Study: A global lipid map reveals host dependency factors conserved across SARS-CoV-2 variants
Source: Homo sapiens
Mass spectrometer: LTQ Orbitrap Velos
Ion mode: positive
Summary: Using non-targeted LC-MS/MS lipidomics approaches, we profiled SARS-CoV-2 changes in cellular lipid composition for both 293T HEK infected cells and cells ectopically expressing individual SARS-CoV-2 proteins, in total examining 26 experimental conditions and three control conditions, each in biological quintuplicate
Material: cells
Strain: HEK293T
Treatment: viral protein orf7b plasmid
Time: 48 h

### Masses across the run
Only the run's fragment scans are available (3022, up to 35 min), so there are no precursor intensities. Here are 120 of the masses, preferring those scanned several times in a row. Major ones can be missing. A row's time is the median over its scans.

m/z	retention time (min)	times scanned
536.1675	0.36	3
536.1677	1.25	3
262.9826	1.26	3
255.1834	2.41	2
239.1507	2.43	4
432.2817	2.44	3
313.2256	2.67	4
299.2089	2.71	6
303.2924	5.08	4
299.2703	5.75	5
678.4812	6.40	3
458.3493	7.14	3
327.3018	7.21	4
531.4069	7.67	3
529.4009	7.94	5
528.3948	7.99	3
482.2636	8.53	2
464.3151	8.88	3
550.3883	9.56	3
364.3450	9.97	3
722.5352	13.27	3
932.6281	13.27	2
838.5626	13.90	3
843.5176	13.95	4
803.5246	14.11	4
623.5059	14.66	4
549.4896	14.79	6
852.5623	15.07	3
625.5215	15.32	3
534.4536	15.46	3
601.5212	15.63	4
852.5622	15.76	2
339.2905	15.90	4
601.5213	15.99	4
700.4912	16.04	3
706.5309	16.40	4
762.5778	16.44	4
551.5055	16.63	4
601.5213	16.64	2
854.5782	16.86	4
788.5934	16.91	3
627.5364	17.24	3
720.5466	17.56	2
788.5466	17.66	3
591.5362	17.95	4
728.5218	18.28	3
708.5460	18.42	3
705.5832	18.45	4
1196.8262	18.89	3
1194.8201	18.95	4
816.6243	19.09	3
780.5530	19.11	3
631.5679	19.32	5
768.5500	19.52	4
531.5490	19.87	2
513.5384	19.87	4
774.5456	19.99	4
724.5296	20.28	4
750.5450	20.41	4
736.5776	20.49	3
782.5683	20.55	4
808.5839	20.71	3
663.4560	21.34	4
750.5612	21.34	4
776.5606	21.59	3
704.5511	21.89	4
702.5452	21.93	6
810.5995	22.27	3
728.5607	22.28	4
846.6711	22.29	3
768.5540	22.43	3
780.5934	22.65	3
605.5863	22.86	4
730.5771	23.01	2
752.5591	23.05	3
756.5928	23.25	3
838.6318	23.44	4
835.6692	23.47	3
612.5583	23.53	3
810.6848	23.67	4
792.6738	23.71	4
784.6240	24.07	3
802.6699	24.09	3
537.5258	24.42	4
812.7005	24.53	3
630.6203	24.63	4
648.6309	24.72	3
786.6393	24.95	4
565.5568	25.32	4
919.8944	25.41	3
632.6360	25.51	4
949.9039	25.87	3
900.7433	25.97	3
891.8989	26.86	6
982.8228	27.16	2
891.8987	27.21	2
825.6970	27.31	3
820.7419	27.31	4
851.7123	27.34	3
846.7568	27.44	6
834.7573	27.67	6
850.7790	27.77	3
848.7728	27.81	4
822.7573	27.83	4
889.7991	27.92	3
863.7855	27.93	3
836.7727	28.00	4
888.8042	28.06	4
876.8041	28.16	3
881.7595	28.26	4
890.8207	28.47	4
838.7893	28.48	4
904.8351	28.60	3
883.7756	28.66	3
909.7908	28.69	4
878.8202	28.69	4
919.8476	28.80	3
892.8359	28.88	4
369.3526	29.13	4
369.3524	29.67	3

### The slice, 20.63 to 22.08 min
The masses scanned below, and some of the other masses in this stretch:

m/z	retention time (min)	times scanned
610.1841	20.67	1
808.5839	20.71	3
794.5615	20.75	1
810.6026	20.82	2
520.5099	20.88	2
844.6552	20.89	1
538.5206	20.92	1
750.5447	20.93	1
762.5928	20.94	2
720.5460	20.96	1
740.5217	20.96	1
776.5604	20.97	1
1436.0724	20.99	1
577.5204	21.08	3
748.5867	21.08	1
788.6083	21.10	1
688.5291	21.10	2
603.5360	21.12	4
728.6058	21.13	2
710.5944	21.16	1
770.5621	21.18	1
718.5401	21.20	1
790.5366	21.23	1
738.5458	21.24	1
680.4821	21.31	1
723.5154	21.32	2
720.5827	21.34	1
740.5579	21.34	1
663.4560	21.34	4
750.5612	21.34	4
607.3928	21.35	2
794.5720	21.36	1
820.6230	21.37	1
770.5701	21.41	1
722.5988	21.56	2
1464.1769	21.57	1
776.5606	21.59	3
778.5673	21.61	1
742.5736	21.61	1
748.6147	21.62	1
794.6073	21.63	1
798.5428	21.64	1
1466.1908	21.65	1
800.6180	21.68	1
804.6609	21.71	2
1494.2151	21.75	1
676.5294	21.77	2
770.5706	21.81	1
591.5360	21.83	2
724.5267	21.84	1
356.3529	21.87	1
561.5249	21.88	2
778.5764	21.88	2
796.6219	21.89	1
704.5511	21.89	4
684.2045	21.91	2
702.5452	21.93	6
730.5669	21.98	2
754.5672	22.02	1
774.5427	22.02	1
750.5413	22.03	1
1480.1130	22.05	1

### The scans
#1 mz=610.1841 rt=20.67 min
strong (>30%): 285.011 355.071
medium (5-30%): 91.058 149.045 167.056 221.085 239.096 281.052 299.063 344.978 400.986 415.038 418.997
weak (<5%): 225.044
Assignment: Likely siloxane background ion. (p = 0.95)

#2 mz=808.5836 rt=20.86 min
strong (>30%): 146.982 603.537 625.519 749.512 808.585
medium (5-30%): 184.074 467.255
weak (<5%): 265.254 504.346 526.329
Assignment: Ion formula probably C44H84NNaO8P+. (p = 0.64). Likely class: Glycerophospholipids.
Peak formulas, by exact mass: 808.585 C44H84NNaO8P+ precursor; 749.512 C41H75NaO8P+ (C3H9N lost); 603.537 C39H71O4+; 467.255 C23H41NaO6P+; 146.982 C2H5NaO4P+

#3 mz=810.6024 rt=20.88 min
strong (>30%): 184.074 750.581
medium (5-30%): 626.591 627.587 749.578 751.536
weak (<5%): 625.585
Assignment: C46H85NO8P+; most likely C46H84NO8P as [M+H]+. No structure assigned. (p = 0.78). Likely class: Glycerophospholipids.
Peak formulas, by exact mass: 750.581 C44H81NO6P+ (C2H4O2 lost); 627.587 C39H80O3P+; 626.591 C42H76NO2+; 184.074 C5H15NO4P+

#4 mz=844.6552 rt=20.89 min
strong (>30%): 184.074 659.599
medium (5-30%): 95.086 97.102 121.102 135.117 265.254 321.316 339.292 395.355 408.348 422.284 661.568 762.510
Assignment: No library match. No confident formula. By mass alone: 135.117 C10H15+, 121.102 C9H13+, 97.102 C7H13+, 95.086 C7H11+.

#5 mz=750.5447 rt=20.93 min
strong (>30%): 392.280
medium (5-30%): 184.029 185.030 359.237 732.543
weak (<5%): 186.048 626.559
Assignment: Ion formula probably C43H77NO7P+. (p = 0.51).
Peak formulas, by exact mass: 392.280 C23H38NO4+; 359.237 C19H36O4P+; 184.029 C8H9O3P+•

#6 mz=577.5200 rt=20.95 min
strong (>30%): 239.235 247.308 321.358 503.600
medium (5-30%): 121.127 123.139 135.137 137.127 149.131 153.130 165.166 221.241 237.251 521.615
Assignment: Ion formula probably C37H69O4+. A better scan would help confirm this. Some main peaks are unassigned, so the spectrum may be mixed.

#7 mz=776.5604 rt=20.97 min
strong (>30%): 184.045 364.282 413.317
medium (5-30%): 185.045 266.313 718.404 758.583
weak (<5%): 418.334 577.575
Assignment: Ion formula probably C45H79NO7P+. A better scan would help confirm this.

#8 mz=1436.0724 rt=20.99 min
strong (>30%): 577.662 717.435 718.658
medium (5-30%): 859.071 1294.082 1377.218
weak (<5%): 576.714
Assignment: Ion formula probably C78H153N2O16P2+. This ion alone may not settle the call. Some main peaks are unassigned, so the spectrum may be mixed.

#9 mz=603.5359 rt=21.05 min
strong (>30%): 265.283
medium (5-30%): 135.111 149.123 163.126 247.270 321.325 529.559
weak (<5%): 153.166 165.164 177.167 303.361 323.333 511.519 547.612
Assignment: Ion formula probably C39H71O4+. A better scan would help confirm this. Some main peaks are unassigned, so the spectrum may be mixed.

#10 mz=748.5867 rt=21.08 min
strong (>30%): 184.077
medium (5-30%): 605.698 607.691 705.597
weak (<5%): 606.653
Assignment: Composition C41H83NO8P+; not identified further.

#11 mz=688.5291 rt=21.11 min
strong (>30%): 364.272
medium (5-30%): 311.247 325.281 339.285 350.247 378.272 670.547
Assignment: Ion formula probably C38H75NO7P+. A better scan would help confirm this.

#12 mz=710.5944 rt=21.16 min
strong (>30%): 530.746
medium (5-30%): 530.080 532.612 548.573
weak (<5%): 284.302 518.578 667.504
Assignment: Ion formula probably C42H80NO7+. Some main peaks are unassigned, so the spectrum may be mixed.

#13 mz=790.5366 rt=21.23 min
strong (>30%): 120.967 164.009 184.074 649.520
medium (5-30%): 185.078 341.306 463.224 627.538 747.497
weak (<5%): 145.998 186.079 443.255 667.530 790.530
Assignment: Ion formula probably C43H78NNaO8P+. (p = 0.78). Likely class: Glycerophospholipids. A better scan would help confirm this.
Peak formulas, by exact mass: 790.530 C43H78NNaO8P+ precursor; 747.497 C41H73NaO8P+ (C2H5N lost); 627.538 C41H71O4+; 463.224 C23H37NaO6P+; 443.255 C21H41NaO6P+; 341.306 C21H41O3+; 164.009 C2H8NNaO4P+; 145.998 C2H6NNaO3P+

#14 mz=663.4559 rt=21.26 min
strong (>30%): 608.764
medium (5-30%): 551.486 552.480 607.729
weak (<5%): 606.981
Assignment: Composition C42H64O4P+; not identified further. A better scan would help confirm this. Some main peaks are unassigned, so the spectrum may be mixed.

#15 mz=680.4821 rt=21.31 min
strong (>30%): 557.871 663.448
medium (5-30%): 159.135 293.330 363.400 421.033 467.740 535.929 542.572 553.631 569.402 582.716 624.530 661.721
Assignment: Ion formula probably C42H67NO4P+. This ion alone may not settle the call.

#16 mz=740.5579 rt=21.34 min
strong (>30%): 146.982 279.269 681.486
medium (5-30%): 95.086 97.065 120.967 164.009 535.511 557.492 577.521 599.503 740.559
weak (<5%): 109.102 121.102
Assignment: C40H80NNaO7P+; most likely C40H80NO7P as [M+Na]+. No structure assigned. (p = 0.88). Likely class: Glycerophospholipids.
Peak formulas, by exact mass: 740.559 C40H80NNaO7P+ precursor; 681.486 C37H71NaO7P+ (C3H9N lost); 577.521 C37H69O4+; 557.492 C35H66NaO3+; 535.511 C35H67O3+; 279.269 C19H35O+; 164.009 C2H8NNaO4P+; 146.982 C2H5NaO4P+; 121.102 C9H13+; 109.102 C8H13+; 97.065 C6H9O+; 95.086 C7H11+

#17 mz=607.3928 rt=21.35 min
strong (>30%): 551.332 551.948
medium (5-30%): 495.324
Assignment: Ion formula probably C38H56O4P+. A better scan would help confirm this.

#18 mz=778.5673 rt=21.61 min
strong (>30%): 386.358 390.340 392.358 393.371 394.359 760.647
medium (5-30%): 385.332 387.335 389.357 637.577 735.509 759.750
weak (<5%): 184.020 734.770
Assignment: Ion formula probably C45H79NO7P+. What was isolated is the M+2 isotope of that ion.

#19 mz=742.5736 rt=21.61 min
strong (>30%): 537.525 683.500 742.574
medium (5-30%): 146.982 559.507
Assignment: C40H82NNaO7P+; most likely C40H82NO7P as [M+Na]+. No structure assigned. (p = 0.95). Likely class: Glycerophospholipids.
Peak formulas, by exact mass: 742.574 C40H82NNaO7P+ precursor; 683.500 C37H73NaO7P+ (C3H9N lost); 559.507 C35H68NaO3+; 537.525 C35H69O3+; 146.982 C2H5NaO4P+

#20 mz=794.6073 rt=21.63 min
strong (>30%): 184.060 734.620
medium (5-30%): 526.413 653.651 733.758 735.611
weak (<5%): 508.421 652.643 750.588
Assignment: Ion formula probably C46H85NO7P+. A better scan would help confirm this.

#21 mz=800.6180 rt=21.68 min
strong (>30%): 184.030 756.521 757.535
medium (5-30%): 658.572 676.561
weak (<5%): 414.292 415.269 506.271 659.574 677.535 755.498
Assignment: Ion formula probably C45H87NO8P+. (p = 0.69). Likely class: Glycerophospholipids.
Peak formulas, by exact mass: 659.574 C39H80O5P+; 184.030 C8H9O3P+•

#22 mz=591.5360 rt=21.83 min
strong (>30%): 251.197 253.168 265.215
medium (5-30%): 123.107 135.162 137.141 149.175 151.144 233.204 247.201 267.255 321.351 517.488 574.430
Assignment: Ion formula probably C38H71O4+. Some main peaks are unassigned, so the spectrum may be mixed.

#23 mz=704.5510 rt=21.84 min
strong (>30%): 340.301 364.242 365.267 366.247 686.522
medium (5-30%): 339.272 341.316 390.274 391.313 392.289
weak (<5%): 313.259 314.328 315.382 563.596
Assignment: Ion formula probably C39H77NO7P+. What was isolated is the M+2 isotope of that ion.

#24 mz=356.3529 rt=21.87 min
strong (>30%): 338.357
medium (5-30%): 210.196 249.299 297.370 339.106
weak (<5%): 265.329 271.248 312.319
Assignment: Ion formula probably C22H46NO2+. Some main peaks are unassigned, so the spectrum may be mixed.

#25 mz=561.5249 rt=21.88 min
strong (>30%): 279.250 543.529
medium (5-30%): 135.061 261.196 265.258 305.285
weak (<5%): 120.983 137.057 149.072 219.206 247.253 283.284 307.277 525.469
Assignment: Ion formula probably C37H69O3+. A better scan would help confirm this. Some main peaks are unassigned, so the spectrum may be mixed.

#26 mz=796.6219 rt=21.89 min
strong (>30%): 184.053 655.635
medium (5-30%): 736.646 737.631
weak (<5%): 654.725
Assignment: Ion formula probably C46H87NO7P+. A better scan would help confirm this. (p = 0.57)

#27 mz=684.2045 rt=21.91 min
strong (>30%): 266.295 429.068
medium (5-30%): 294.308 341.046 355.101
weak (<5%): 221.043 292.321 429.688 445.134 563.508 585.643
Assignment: Likely siloxane background ion. A better scan would help confirm this. (p = 0.93)

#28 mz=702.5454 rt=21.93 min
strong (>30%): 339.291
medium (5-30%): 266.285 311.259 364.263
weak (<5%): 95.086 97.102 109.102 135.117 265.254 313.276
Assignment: C39H77NO7P+; most likely C39H76NO7P as [M+H]+. No structure assigned. (p = 0.99). Likely class: Glycerophospholipids.
Peak formulas, by exact mass: 364.263 C18H39NO4P+; 339.291 C21H39O3+; 311.259 C19H35O3+; 266.285 C18H36N+

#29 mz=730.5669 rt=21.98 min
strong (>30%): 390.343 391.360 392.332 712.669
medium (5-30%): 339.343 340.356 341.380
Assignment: Ion formula probably C41H79NO7P+. What was isolated is the M+2 isotope of that ion. (p = 0.59)

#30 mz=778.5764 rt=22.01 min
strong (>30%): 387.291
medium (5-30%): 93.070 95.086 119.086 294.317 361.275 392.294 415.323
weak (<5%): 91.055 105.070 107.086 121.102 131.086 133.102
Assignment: Composition C45H81NO7P+; not identified further. (p = 1.00). Likely class: Glycerophospholipids.
Peak formulas, by exact mass: 415.323 C27H43O3+; 392.294 C20H43NO4P+; 387.291 C25H39O3+; 361.275 C23H37O3+; 294.317 C20H40N+; 133.102 C10H13+; 121.102 C9H13+; 119.086 C9H11+; 107.086 C8H11+; 105.070 C8H9+; 95.086 C7H11+; 93.070 C7H9+; 91.055 C7H7+

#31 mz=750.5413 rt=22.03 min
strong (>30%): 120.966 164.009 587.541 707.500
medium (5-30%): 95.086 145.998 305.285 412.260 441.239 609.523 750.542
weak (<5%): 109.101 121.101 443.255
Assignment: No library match. No confident formula. Mass differences fit C2H8NO4P to 609.523. By mass alone: 95.086 C7H11+.

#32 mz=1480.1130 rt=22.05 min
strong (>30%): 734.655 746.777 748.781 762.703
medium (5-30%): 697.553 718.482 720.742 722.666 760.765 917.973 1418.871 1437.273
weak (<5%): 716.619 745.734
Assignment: Ion formula probably C84H157N2O14P2+. This ion alone may not settle the call. Some main peaks are unassigned, so the spectrum may be mixed.

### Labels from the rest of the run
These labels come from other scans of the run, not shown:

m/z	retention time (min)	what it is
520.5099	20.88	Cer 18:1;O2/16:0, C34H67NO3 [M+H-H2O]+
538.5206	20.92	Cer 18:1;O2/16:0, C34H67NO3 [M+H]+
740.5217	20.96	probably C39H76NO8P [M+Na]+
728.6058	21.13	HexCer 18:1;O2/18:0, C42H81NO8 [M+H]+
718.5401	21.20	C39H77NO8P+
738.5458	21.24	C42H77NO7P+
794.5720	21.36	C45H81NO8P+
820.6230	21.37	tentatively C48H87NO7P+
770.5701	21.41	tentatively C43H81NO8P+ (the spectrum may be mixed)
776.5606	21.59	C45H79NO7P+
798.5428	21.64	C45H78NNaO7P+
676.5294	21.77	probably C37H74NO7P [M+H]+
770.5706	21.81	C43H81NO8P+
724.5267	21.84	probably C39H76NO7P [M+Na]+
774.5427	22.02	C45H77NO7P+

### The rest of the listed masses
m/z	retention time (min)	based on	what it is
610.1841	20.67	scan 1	probably a siloxane background ion
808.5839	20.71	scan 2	tentatively C44H84NNaO8P+
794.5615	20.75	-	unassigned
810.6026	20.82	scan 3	probably C46H84NO8P [M+H]+
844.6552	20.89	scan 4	unassigned
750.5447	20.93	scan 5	tentatively C43H77NO7P+
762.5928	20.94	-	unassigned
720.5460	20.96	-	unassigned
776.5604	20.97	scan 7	tentatively C45H79NO7P+
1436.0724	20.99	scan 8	tentatively C78H153N2O16P2+ (the spectrum may be mixed)
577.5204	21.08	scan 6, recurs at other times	tentatively C37H69O4+ (the spectrum may be mixed) (perhaps background, or a peak's tail)
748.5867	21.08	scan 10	probably C41H83NO8P+
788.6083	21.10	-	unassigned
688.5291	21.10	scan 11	tentatively C38H75NO7P+
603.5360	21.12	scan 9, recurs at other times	tentatively C39H71O4+ (the spectrum may be mixed) (perhaps background, or a peak's tail)
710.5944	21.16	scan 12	tentatively C42H80NO7+ (the spectrum may be mixed)
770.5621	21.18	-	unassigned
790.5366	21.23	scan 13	tentatively C43H78NNaO8P+
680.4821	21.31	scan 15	tentatively C42H67NO4P+
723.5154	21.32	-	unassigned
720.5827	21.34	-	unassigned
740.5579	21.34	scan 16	probably C40H80NO7P [M+Na]+
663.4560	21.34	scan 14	probably C42H64O4P+ (the spectrum may be mixed)
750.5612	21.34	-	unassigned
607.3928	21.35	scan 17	tentatively C38H56O4P+
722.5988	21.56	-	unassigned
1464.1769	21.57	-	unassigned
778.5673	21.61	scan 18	perhaps an isotope peak of C45H79NO7P+
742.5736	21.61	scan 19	probably C40H82NO7P [M+Na]+
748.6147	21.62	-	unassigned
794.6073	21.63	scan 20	tentatively C46H85NO7P+
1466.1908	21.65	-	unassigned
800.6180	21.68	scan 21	tentatively C45H87NO8P+
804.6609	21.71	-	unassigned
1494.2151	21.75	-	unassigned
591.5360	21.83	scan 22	tentatively C38H71O4+ (the spectrum may be mixed)
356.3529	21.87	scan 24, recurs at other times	tentatively C22H46NO2+ (the spectrum may be mixed) (perhaps background, or a peak's tail)
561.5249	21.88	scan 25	tentatively C37H69O3+ (the spectrum may be mixed)
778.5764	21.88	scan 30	C45H81NO7P+
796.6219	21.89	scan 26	tentatively C46H87NO7P+
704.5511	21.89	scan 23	perhaps an isotope peak of C39H77NO7P+
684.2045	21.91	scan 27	probably a siloxane background ion
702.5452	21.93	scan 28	probably C39H76NO7P [M+H]+
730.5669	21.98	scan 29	perhaps an isotope peak of C41H79NO7P+
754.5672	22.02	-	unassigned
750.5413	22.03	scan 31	unassigned
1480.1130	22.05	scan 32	tentatively C84H157N2O14P2+ (the spectrum may be mixed)